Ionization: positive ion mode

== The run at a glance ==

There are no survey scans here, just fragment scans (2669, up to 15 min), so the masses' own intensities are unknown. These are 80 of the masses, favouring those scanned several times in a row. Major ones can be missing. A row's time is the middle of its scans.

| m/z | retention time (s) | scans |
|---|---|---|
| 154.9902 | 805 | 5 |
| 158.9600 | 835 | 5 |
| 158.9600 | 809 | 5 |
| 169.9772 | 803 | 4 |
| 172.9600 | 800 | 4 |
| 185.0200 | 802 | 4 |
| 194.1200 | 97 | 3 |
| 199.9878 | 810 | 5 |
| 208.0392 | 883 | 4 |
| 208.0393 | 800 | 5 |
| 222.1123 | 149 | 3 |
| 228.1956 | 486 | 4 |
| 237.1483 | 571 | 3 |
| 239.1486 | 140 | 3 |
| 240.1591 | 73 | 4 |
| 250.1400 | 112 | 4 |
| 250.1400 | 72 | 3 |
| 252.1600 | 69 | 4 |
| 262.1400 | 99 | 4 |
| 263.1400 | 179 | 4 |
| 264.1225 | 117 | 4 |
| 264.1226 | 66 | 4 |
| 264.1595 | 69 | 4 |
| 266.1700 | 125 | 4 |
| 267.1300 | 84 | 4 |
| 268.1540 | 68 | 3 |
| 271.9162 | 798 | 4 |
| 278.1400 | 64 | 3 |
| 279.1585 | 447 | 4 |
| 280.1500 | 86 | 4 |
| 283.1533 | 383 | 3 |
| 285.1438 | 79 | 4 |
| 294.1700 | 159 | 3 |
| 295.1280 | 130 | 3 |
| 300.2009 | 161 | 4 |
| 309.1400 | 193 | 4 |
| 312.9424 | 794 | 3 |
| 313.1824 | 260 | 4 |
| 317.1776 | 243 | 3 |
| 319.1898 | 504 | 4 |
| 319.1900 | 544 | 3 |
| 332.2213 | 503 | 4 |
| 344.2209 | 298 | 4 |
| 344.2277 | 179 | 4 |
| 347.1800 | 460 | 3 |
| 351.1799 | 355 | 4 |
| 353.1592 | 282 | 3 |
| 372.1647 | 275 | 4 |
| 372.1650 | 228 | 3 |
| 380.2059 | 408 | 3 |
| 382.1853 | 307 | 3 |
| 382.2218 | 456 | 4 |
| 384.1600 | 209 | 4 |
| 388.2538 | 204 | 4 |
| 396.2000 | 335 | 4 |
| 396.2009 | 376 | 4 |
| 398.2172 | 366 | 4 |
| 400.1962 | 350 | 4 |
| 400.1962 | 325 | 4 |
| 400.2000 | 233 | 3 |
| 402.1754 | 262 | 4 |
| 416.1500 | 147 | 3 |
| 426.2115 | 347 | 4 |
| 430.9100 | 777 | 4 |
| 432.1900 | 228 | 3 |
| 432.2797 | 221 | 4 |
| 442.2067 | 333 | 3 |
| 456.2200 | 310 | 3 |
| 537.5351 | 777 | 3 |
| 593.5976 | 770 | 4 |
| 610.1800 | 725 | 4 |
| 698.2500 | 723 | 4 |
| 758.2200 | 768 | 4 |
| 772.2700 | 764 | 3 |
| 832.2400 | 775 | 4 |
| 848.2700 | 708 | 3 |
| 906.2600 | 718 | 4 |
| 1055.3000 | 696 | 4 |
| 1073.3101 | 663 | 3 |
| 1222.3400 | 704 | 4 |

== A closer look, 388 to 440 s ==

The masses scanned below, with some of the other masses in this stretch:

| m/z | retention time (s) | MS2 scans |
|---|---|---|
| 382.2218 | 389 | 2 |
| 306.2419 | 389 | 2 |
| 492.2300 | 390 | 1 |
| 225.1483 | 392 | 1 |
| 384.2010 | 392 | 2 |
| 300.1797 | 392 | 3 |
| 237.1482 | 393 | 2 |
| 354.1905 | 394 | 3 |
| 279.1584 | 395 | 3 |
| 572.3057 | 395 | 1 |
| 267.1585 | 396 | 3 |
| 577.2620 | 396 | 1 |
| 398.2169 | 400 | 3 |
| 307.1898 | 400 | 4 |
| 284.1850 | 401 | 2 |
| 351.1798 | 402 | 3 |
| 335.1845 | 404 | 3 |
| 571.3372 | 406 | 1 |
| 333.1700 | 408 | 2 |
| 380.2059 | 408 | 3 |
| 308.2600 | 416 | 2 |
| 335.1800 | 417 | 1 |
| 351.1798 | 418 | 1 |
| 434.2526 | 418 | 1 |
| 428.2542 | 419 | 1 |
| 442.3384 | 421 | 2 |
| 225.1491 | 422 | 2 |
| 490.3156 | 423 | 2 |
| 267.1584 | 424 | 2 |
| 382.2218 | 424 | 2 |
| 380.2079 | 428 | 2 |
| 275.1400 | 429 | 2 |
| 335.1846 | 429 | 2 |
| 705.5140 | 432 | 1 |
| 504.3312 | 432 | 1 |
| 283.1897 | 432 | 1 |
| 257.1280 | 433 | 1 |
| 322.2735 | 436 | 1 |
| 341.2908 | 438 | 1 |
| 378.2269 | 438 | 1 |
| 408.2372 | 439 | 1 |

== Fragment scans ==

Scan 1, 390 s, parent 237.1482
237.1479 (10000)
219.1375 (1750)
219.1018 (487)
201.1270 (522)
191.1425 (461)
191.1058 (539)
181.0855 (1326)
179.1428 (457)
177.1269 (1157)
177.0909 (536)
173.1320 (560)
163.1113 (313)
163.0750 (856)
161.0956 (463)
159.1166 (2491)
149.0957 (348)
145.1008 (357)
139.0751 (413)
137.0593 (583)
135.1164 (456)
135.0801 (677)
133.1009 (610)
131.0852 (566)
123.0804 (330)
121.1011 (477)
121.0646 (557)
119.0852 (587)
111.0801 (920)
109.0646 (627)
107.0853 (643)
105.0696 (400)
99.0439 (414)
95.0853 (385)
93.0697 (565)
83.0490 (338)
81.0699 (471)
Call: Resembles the [M+H-2H2O]+ spectrum of Dihydroartemisinin (CC1CCC2C(C)C(O)OC3OC4(C)CCC1C32OO4, m/z 249.1485); the precursor differs by -C. (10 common, 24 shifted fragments) That gives C14H21O3+. The scaffold is a hypothesis.
Peaks: 81.0699 C6H9+; 83.0490 C5H7O+; 93.0697 C7H9+; 95.0853 C7H11+; 105.0696 C8H9+; 107.0853 C8H11+; 109.0646 C7H9O+; 111.0801 C7H11O+; 119.0852 C9H11+; 121.0646 C8H9O+; 123.0804 C8H11O+; 131.0852 C10H11+; 135.0801 C9H11O+; 135.1164 C10H15+; 137.0593 C8H9O2+; 139.0751 C8H11O2+ (loss of C6H10O); 149.0957 C10H13O+ (loss of C4H8O2); 159.1166 C12H15+ (loss of C2H6O3); 161.0956 C11H13O+ (loss of C3H8O2); 163.1113 C11H15O+ (loss of C3H6O2); 173.1320 C13H17+ (loss of CH2O2 + H2O); 177.1269 C12H17O+ (loss of C2H4O2); 191.1058 C12H15O2+ (loss of C2H6O); 191.1425 C13H19O+ (loss of CH2O2); 201.1270 C14H17O+ (loss of 2 H2O); 219.1375 C14H19O2+ (loss of H2O); 237.1479 C14H21O3+ (precursor)

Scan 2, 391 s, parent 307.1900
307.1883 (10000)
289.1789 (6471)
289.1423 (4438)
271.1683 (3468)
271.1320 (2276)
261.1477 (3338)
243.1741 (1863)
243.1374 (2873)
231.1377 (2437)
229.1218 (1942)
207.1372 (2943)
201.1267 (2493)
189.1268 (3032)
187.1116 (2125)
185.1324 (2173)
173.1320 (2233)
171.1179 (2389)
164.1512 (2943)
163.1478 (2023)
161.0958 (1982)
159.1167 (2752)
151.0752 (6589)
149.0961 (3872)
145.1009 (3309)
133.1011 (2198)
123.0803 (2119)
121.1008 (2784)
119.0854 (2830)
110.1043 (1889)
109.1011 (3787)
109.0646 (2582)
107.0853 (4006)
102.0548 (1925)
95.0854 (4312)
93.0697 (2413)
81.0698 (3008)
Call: Ion formula C18H27O4+; adduct and structure open. Estimated probability 0.99.
Peaks: 81.0698 C6H9+; 93.0697 C7H9+; 95.0854 C7H11+; 107.0853 C8H11+; 109.0646 C7H9O+; 109.1011 C8H13+; 119.0854 C9H11+; 123.0803 C8H11O+; 149.0961 C10H13O+; 151.0752 C9H11O2+; 159.1167 C12H15+; 161.0958 C11H13O+; 163.1478 C12H19+; 173.1320 C13H17+; 185.1324 C14H17+; 187.1116 C13H15O+; 189.1268 C13H17O+; 201.1267 C14H17O+; 207.1372 C13H19O2+; 229.1218 C15H17O2+; 231.1377 C15H19O2+ (loss of C3H8O2); 243.1374 C16H19O2+; 243.1741 C17H23O+ (loss of CH2O2 + H2O); 261.1477 C16H21O3+ (loss of C2H6O); 271.1683 C18H23O2+ (loss of 2 H2O); 289.1789 C18H25O3+ (loss of H2O); 307.1883 C18H27O4+ (precursor)

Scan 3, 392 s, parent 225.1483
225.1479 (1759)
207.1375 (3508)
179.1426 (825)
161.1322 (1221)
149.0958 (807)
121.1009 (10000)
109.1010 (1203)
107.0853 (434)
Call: Ion C13H21O3+, likely [M+H]+ of C13H20O3; structure open. Estimated probability 0.94.
Peaks: 107.0853 C8H11+; 109.1010 C8H13+; 149.0958 C10H13O+ (loss of C3H8O2); 161.1322 C12H17+ (loss of CH2O2 + H2O); 179.1426 C12H19O+ (loss of CH2O2); 207.1375 C13H19O2+ (loss of H2O); 225.1479 C13H21O3+ (precursor)

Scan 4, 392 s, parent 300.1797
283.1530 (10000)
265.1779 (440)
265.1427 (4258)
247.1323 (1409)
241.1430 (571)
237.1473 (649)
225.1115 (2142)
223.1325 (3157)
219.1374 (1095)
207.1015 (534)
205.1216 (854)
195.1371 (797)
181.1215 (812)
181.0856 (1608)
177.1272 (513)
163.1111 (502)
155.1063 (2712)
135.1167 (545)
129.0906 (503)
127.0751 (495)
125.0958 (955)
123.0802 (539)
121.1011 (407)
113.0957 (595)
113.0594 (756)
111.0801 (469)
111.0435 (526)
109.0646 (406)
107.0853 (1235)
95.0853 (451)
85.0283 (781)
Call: Ion C15H26NO5+, likely [M+NH4]+ of C15H22O5; structure open. Estimated probability 0.97.
Peaks: 85.0283 C4H5O2+; 95.0853 C7H11+; 107.0853 C8H11+; 109.0646 C7H9O+; 111.0435 C6H7O2+; 111.0801 C7H11O+; 113.0594 C6H9O2+; 113.0957 C7H13O+; 123.0802 C8H11O+; 125.0958 C8H13O+; 127.0751 C7H11O2+; 129.0906 C7H13O2+; 135.1167 C10H15+; 155.1063 C9H15O2+; 163.1111 C11H15O+; 177.1272 C12H17O+; 181.0856 C10H13O3+; 181.1215 C11H17O2+; 195.1371 C12H19O2+; 205.1216 C13H17O2+; 207.1015 C12H15O3+; 219.1374 C14H19O2+; 223.1325 C13H19O3+ (loss of C2H7NO2); 225.1115 C12H17O4+ (loss of C3H9NO); 237.1473 C14H21O3+ (loss of CH5NO2); 241.1430 C13H21O4+ (loss of C2H5NO); 247.1323 C15H19O3+ (loss of 2 H2O + NH3); 265.1427 C15H21O4+ (loss of H2O + NH3); 283.1530 C15H23O5+ (loss of NH3)

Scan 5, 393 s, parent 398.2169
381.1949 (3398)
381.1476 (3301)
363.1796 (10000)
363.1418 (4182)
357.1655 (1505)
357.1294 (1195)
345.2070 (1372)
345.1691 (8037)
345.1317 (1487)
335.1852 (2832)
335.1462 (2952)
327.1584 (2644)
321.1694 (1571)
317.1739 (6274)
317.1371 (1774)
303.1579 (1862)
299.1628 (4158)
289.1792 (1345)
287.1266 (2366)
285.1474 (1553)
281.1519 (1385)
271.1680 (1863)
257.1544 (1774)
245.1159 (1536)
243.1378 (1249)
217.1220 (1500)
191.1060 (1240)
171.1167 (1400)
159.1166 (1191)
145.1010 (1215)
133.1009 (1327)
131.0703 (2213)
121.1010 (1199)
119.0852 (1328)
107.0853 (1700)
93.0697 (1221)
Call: Ion C20H32NO7+, likely [M+NH4]+ of C20H28O7; structure open. Estimated probability 0.96.
Peaks: 93.0697 C7H9+; 107.0853 C8H11+; 119.0852 C9H11+; 131.0703 C6H11O3+; 159.1166 C12H15+; 171.1167 C13H15+; 191.1060 C12H15O2+; 217.1220 C14H17O2+; 271.1680 C18H23O2+; 281.1519 C19H21O2+; 285.1474 C18H21O3+; 287.1266 C17H19O4+; 289.1792 C18H25O3+; 299.1628 C19H23O3+; 303.1579 C18H23O4+; 317.1371 C18H21O5+; 317.1739 C19H25O4+; 321.1694 C18H25O5+ (loss of C2H7NO2); 327.1584 C20H23O4+; 335.1852 C19H27O5+ (loss of CH5NO2); 345.1691 C20H25O5+ (loss of 2 H2O + NH3); 363.1796 C20H27O6+ (loss of H2O + NH3)

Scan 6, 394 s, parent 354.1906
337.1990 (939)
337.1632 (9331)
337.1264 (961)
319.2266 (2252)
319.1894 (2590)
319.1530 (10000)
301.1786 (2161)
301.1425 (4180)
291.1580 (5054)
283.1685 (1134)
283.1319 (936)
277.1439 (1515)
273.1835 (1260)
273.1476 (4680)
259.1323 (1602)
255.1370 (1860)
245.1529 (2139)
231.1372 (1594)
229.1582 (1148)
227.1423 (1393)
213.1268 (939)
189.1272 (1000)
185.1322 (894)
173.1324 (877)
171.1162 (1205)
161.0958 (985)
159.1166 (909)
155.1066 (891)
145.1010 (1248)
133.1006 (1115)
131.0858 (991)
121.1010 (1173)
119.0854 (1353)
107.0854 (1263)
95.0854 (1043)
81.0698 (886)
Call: Ion C18H28NO6+, likely [M+NH4]+ of C18H24O6; structure open. Estimated probability 0.96.
Peaks: 81.0698 C6H9+; 95.0854 C7H11+; 107.0854 C8H11+; 119.0854 C9H11+; 131.0858 C10H11+; 155.1066 C9H15O2+; 159.1166 C12H15+; 161.0958 C11H13O+; 171.1162 C13H15+; 173.1324 C13H17+; 185.1322 C14H17+; 189.1272 C13H17O+; 213.1268 C15H17O+; 227.1423 C16H19O+; 229.1582 C16H21O+; 231.1372 C15H19O2+; 245.1529 C16H21O2+; 255.1370 C17H19O2+; 259.1323 C16H19O3+; 273.1476 C17H21O3+; 277.1439 C16H21O4+ (loss of C2H7NO2); 283.1319 C18H19O3+; 291.1580 C17H23O4+ (loss of CH5NO2); 301.1425 C18H21O4+ (loss of 2 H2O + NH3); 319.1530 C18H23O5+ (loss of H2O + NH3); 337.1632 C18H25O6+ (loss of NH3)

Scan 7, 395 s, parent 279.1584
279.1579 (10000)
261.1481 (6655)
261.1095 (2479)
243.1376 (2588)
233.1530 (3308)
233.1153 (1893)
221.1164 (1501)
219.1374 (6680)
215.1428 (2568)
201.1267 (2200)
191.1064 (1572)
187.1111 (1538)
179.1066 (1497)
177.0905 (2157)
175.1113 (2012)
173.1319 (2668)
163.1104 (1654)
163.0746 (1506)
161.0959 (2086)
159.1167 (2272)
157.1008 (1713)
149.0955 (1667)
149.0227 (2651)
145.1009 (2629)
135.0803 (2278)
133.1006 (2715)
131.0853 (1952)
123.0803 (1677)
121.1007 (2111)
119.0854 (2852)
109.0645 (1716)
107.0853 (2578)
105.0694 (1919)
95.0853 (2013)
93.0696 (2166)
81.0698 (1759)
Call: Ion C16H23O4+, likely [M+H]+ of C16H22O4; structure open. Estimated probability 0.88.
Peaks: 81.0698 C6H9+; 93.0696 C7H9+; 95.0853 C7H11+; 105.0694 C8H9+; 107.0853 C8H11+; 109.0645 C7H9O+; 119.0854 C9H11+; 123.0803 C8H11O+; 131.0853 C10H11+; 135.0803 C9H11O+; 149.0227 C8H5O3+; 149.0955 C10H13O+; 157.1008 C12H13+; 159.1167 C12H15+; 161.0959 C11H13O+; 163.0746 C10H11O2+; 163.1104 C11H15O+; 173.1319 C13H17+; 175.1113 C12H15O+; 177.0905 C11H13O2+; 179.1066 C11H15O2+; 187.1111 C13H15O+ (loss of C3H8O3); 191.1064 C12H15O2+ (loss of C4H8O2); 201.1267 C14H17O+ (loss of C2H6O3); 215.1428 C15H19O+ (loss of CH2O2 + H2O); 219.1374 C14H19O2+ (loss of C2H4O2); 221.1164 C13H17O3+ (loss of C3H6O); 233.1530 C15H21O2+ (loss of CH2O2); 243.1376 C16H19O2+ (loss of 2 H2O); 261.1481 C16H21O3+ (loss of H2O); 279.1579 C16H23O4+ (precursor)

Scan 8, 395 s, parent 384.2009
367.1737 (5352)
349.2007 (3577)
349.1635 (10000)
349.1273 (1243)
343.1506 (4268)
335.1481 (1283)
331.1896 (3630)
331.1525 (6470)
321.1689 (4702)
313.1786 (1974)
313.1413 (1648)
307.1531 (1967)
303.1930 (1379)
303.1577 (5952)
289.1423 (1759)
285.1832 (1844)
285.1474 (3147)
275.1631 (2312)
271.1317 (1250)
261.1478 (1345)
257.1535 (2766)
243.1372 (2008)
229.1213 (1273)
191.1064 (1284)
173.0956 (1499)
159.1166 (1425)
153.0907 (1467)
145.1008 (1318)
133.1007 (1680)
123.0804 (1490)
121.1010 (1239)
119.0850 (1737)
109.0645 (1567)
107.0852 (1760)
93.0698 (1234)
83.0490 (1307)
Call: Ion C19H30NO7+, likely [M+NH4]+ of C19H26O7; structure open. Estimated probability 0.96.
Peaks: 83.0490 C5H7O+; 93.0698 C7H9+; 107.0852 C8H11+; 109.0645 C7H9O+; 119.0850 C9H11+; 123.0804 C8H11O+; 153.0907 C9H13O2+; 159.1166 C12H15+; 173.0956 C12H13O+; 191.1064 C12H15O2+; 243.1372 C16H19O2+; 257.1535 C17H21O2+; 261.1478 C16H21O3+; 271.1317 C17H19O3+; 275.1631 C17H23O3+; 285.1474 C18H21O3+; 289.1423 C17H21O4+; 303.1577 C18H23O4+; 307.1531 C17H23O5+ (loss of C2H7NO2); 313.1413 C19H21O4+; 321.1689 C18H25O5+ (loss of CH5NO2); 331.1525 C19H23O5+ (loss of 2 H2O + NH3); 335.1481 C18H23O6+; 349.1635 C19H25O6+ (loss of H2O + NH3); 367.1737 C19H27O7+ (loss of NH3)

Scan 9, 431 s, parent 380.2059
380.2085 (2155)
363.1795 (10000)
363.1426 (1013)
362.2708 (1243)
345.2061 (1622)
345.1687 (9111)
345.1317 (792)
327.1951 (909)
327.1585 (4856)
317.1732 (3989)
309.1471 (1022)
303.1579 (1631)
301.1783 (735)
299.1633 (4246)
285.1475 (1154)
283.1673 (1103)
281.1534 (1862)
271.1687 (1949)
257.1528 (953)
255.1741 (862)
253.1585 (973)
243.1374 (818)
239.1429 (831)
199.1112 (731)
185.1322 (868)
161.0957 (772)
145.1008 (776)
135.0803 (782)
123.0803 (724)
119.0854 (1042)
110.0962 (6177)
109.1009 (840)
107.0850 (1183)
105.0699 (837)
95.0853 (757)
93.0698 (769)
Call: Ion formula C20H30NO6+; adduct and structure open. Estimated probability 1.00.
Peaks: 93.0698 C7H9+; 95.0853 C7H11+; 105.0699 C8H9+; 107.0850 C8H11+; 109.1009 C8H13+; 119.0854 C9H11+; 123.0803 C8H11O+; 135.0803 C9H11O+; 161.0957 C11H13O+; 185.1322 C14H17+; 199.1112 C14H15O+; 239.1429 C17H19O+; 243.1374 C16H19O2+; 253.1585 C18H21O+; 255.1741 C18H23O+; 257.1528 C17H21O2+; 271.1687 C18H23O2+; 281.1534 C19H21O2+; 285.1475 C18H21O3+; 299.1633 C19H23O3+; 301.1783 C19H25O3+ (loss of CH5NO3); 303.1579 C18H23O4+ (loss of C2H7NO2); 309.1471 C20H21O3+; 317.1732 C19H25O4+ (loss of CH5NO2); 327.1585 C20H23O4+ (loss of 2 H2O + NH3); 345.1687 C20H25O5+ (loss of H2O + NH3); 363.1795 C20H27O6+ (loss of NH3); 380.2085 C20H30NO6+ (precursor)

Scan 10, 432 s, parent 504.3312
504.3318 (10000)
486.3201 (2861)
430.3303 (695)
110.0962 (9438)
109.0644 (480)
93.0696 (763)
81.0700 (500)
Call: Ion formula C29H46NO6+; adduct and structure open. Estimated probability 1.00.
Peaks: 81.0700 C6H9+; 93.0696 C7H9+; 109.0644 C7H9O+; 110.0962 C7H12N+; 430.3303 C27H44NO3+ (loss of C2H2O3); 486.3201 C29H44NO5+ (loss of H2O); 504.3318 C29H46NO6+ (precursor)

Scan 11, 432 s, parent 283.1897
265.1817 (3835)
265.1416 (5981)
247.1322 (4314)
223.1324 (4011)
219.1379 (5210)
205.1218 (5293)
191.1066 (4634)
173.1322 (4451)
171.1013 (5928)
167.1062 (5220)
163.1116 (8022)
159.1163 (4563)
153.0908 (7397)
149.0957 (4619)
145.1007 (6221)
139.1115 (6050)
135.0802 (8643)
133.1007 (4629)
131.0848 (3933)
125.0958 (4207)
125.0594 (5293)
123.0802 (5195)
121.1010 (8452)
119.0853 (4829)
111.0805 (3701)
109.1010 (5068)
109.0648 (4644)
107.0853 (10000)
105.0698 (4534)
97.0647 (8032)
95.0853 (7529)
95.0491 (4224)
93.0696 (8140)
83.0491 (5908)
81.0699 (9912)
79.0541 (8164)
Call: Ion formula C16H27O4+; adduct and structure open. Estimated probability 1.00.
Peaks: 79.0541 C6H7+; 81.0699 C6H9+; 83.0491 C5H7O+; 93.0696 C7H9+; 95.0491 C6H7O+; 95.0853 C7H11+; 97.0647 C6H9O+; 105.0698 C8H9+; 107.0853 C8H11+; 109.0648 C7H9O+; 109.1010 C8H13+; 111.0805 C7H11O+; 119.0853 C9H11+; 123.0802 C8H11O+; 125.0594 C7H9O2+; 125.0958 C8H13O+; 131.0848 C10H11+; 135.0802 C9H11O+; 139.1115 C9H15O+; 149.0957 C10H13O+; 153.0908 C9H13O2+; 163.1116 C11H15O+; 167.1062 C10H15O2+; 171.1013 C9H15O3+; 173.1322 C13H17+; 205.1218 C13H17O2+; 219.1379 C14H19O2+; 223.1324 C13H19O3+ (loss of C3H8O)

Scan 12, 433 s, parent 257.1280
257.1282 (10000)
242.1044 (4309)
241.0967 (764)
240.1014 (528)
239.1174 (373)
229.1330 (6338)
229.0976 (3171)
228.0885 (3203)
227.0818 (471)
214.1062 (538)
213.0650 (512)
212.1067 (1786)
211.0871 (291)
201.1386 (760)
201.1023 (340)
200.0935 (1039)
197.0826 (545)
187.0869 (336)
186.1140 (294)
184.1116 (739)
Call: Ion formula C15H17N2O2+; adduct and structure open. Estimated probability 1.00.
Peaks: 184.1116 C13H14N+ (loss of C2H3NO2); 187.0869 C11H11N2O+ (loss of C4H6O); 200.0935 C12H12N2O+•; 201.1023 C12H13N2O+ (loss of C3H4O); 201.1386 C13H17N2+ (loss of C2O2); 211.0871 C13H11N2O+ (loss of C2H6O); 212.1067 C14H14NO+ (loss of CH3NO); 213.0650 C12H9N2O2+ (loss of C3H8); 227.0818 C13H11N2O2+ (loss of C2H6); 228.0885 C13H12N2O2+•; 229.0976 C13H13N2O2+ (loss of C2H4); 229.1330 C14H17N2O+ (loss of CO); 239.1174 C15H15N2O+ (loss of H2O); 240.1014 C15H14NO2+ (loss of NH3); 241.0967 C14H13N2O2+ (loss of CH4); 242.1044 C14H14N2O2+•; 257.1282 C15H17N2O2+ (precursor)

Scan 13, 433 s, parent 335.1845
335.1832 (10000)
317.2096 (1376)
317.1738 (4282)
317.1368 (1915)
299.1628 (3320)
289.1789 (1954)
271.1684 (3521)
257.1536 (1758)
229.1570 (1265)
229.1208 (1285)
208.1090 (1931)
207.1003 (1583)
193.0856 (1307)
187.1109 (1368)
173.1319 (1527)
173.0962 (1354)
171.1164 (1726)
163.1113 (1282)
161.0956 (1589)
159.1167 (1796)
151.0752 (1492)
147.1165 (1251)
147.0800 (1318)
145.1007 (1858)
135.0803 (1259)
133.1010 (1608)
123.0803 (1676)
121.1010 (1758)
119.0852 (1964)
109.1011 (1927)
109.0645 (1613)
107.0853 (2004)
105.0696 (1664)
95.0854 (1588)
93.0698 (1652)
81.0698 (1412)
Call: Ion formula C19H27O5+; adduct and structure open. Estimated probability 1.00.
Peaks: 81.0698 C6H9+; 93.0698 C7H9+; 95.0854 C7H11+; 105.0696 C8H9+; 107.0853 C8H11+; 109.0645 C7H9O+; 109.1011 C8H13+; 119.0852 C9H11+; 123.0803 C8H11O+; 135.0803 C9H11O+; 147.0800 C10H11O+; 147.1165 C11H15+; 151.0752 C9H11O2+; 159.1167 C12H15+; 161.0956 C11H13O+; 163.1113 C11H15O+; 171.1164 C13H15+; 173.0962 C12H13O+; 173.1319 C13H17+; 187.1109 C13H15O+; 193.0856 C11H13O3+; 207.1003 C12H15O3+; 208.1090 C12H16O3+•; 229.1208 C15H17O2+; 257.1536 C17H21O2+ (loss of C2H6O3); 271.1684 C18H23O2+ (loss of CH2O2 + H2O); 289.1789 C18H25O3+ (loss of CH2O2); 299.1628 C19H23O3+ (loss of 2 H2O); 317.1738 C19H25O4+ (loss of H2O); 335.1832 C19H27O5+ (precursor)

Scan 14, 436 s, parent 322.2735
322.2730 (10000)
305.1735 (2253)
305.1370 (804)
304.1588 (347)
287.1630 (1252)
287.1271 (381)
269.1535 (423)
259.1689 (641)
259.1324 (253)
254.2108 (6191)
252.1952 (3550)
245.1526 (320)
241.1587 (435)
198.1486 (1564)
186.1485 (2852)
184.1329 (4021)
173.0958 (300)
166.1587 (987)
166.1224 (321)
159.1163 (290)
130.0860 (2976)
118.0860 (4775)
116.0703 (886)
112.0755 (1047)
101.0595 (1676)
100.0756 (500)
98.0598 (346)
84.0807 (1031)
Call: Ion formula C20H36NO2+; adduct and structure open. Estimated probability 0.91.
Peaks: 84.0807 C5H10N+; 98.0598 C5H8NO+; 100.0756 C5H10NO+; 101.0595 C5H9O2+; 112.0755 C6H10NO+; 116.0703 C5H10NO2+; 118.0860 C5H12NO2+; 130.0860 C6H12NO2+; 159.1163 C12H15+; 166.1224 C10H16NO+; 166.1587 C11H20N+; 173.0958 C12H13O+; 184.1329 C10H18NO2+; 186.1485 C10H20NO2+; 198.1486 C11H20NO2+; 252.1952 C15H26NO2+ (loss of C5H10); 254.2108 C15H28NO2+ (loss of C5H8); 322.2730 C20H36NO2+ (precursor)

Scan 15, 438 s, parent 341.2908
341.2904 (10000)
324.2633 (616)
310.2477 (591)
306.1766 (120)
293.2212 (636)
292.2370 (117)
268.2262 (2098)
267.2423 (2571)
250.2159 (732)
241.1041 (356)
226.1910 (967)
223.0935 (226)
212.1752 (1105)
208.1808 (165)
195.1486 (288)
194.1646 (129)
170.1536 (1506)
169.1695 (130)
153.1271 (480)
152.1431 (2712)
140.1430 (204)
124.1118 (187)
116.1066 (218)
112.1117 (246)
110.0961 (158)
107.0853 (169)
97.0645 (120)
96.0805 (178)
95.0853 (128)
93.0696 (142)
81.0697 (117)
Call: Ion formula C18H37N4O2+; adduct and structure open. Estimated probability 0.93.
Peaks: 81.0697 C6H9+; 93.0696 C7H9+; 95.0853 C7H11+; 96.0805 C6H10N+; 97.0645 C6H9O+; 107.0853 C8H11+; 110.0961 C7H12N+; 112.1117 C7H14N+; 116.1066 C6H14NO+; 124.1118 C8H14N+; 140.1430 C9H18N+; 152.1431 C10H18N+; 153.1271 C10H17O+; 169.1695 C10H21N2+; 170.1536 C10H20NO+; 194.1646 C11H20N3+; 195.1486 C11H19N2O+; 208.1808 C12H22N3+; 212.1752 C11H22N3O+; 226.1910 C12H24N3O+; 250.2159 C16H28NO+ (loss of C2H9N3O); 267.2423 C16H31N2O+ (loss of C2H6N2O); 268.2262 C16H30NO2+ (loss of C2H7N3); 292.2370 C17H30N3O+; 310.2477 C17H32N3O2+ (loss of CH5N); 324.2633 C18H34N3O2+ (loss of NH3); 341.2904 C18H37N4O2+ (precursor)

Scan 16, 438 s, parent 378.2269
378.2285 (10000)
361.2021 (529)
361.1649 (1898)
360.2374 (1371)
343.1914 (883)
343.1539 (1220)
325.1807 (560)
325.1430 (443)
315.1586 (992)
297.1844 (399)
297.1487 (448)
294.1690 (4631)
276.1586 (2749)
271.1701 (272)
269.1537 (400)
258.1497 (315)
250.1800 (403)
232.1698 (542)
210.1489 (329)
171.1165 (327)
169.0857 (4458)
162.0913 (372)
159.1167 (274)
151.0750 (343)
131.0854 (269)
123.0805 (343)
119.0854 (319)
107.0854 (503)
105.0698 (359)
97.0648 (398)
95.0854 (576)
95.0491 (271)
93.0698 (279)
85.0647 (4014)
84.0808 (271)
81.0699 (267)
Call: Ion formula C21H32NO5+; adduct and structure open. Estimated probability 0.99.
Peaks: 81.0699 C6H9+; 84.0808 C5H10N+; 85.0647 C5H9O+; 93.0698 C7H9+; 95.0491 C6H7O+; 95.0854 C7H11+; 97.0648 C6H9O+; 105.0698 C8H9+; 107.0854 C8H11+; 119.0854 C9H11+; 123.0805 C8H11O+; 131.0854 C10H11+; 151.0750 C9H11O2+; 159.1167 C12H15+; 162.0913 C10H12NO+; 169.0857 C9H13O3+; 171.1165 C13H15+; 210.1489 C12H20NO2+; 232.1698 C15H22NO+; 250.1800 C15H24NO2+; 269.1537 C18H21O2+; 276.1586 C16H22NO3+; 294.1690 C16H24NO4+ (loss of C5H8O); 297.1487 C19H21O3+; 297.1844 C20H25O2+; 315.1586 C19H23O4+; 325.1807 C21H25O3+ (loss of 2 H2O + NH3); 378.2285 C21H32NO5+ (precursor)

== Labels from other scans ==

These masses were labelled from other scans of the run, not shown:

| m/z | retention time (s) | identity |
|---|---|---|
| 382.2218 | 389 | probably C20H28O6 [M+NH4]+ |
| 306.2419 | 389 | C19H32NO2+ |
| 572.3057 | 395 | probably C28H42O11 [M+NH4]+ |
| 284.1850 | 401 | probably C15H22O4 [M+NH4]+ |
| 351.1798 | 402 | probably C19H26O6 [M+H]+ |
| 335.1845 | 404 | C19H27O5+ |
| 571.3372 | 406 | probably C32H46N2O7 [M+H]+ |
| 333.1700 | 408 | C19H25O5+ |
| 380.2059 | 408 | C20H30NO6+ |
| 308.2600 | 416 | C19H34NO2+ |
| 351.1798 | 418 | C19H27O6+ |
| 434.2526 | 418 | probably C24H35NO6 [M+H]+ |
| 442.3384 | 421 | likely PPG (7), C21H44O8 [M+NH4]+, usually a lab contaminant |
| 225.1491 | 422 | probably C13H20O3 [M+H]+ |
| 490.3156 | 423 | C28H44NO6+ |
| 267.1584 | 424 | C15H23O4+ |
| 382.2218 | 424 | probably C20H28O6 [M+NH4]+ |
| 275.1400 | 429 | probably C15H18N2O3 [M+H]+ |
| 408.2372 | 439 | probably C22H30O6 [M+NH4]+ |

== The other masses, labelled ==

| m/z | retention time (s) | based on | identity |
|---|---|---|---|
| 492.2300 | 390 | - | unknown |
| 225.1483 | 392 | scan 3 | probably C13H20O3 [M+H]+ |
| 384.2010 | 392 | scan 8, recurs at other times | probably C19H26O7 [M+NH4]+ (perhaps background, or a peak's tail) |
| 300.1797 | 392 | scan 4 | probably C15H22O5 [M+NH4]+ |
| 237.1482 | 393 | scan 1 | C14H21O3+ |
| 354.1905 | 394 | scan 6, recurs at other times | probably C18H24O6 [M+NH4]+ (perhaps background, or a peak's tail) |
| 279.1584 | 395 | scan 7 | probably C16H22O4 [M+H]+ |
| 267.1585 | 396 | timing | probably [M+H]+ of the molecule that gives 284.1850 (C15H22O4) |
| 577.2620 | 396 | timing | probably [M+Na]+ of the molecule that gives 572.3057 (C28H42O11) |
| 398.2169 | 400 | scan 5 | probably C20H28O7 [M+NH4]+ |
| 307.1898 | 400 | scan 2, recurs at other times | C18H27O4+ (perhaps background, or a peak's tail) |
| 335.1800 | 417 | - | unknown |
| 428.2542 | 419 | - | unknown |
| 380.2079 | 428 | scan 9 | C20H30NO6+ |
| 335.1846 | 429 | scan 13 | C19H27O5+ |
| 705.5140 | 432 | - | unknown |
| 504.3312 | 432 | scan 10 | C29H46NO6+ |
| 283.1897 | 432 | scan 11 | C16H27O4+ |
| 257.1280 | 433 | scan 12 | C15H17N2O2+ |
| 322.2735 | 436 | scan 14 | C20H36NO2+ |
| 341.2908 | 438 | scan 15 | C18H37N4O2+ |
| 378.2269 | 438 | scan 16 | C21H32NO5+ |

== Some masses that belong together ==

- At 395 s, 2 masses probably come from one molecule, C28H42O11: 572.3057 [M+NH4]+ and 577.2620 [M+Na]+.
- At 401 s, 2 masses probably come from one molecule, C15H22O4: 284.1850 [M+NH4]+ and 267.1585 [M+H]+.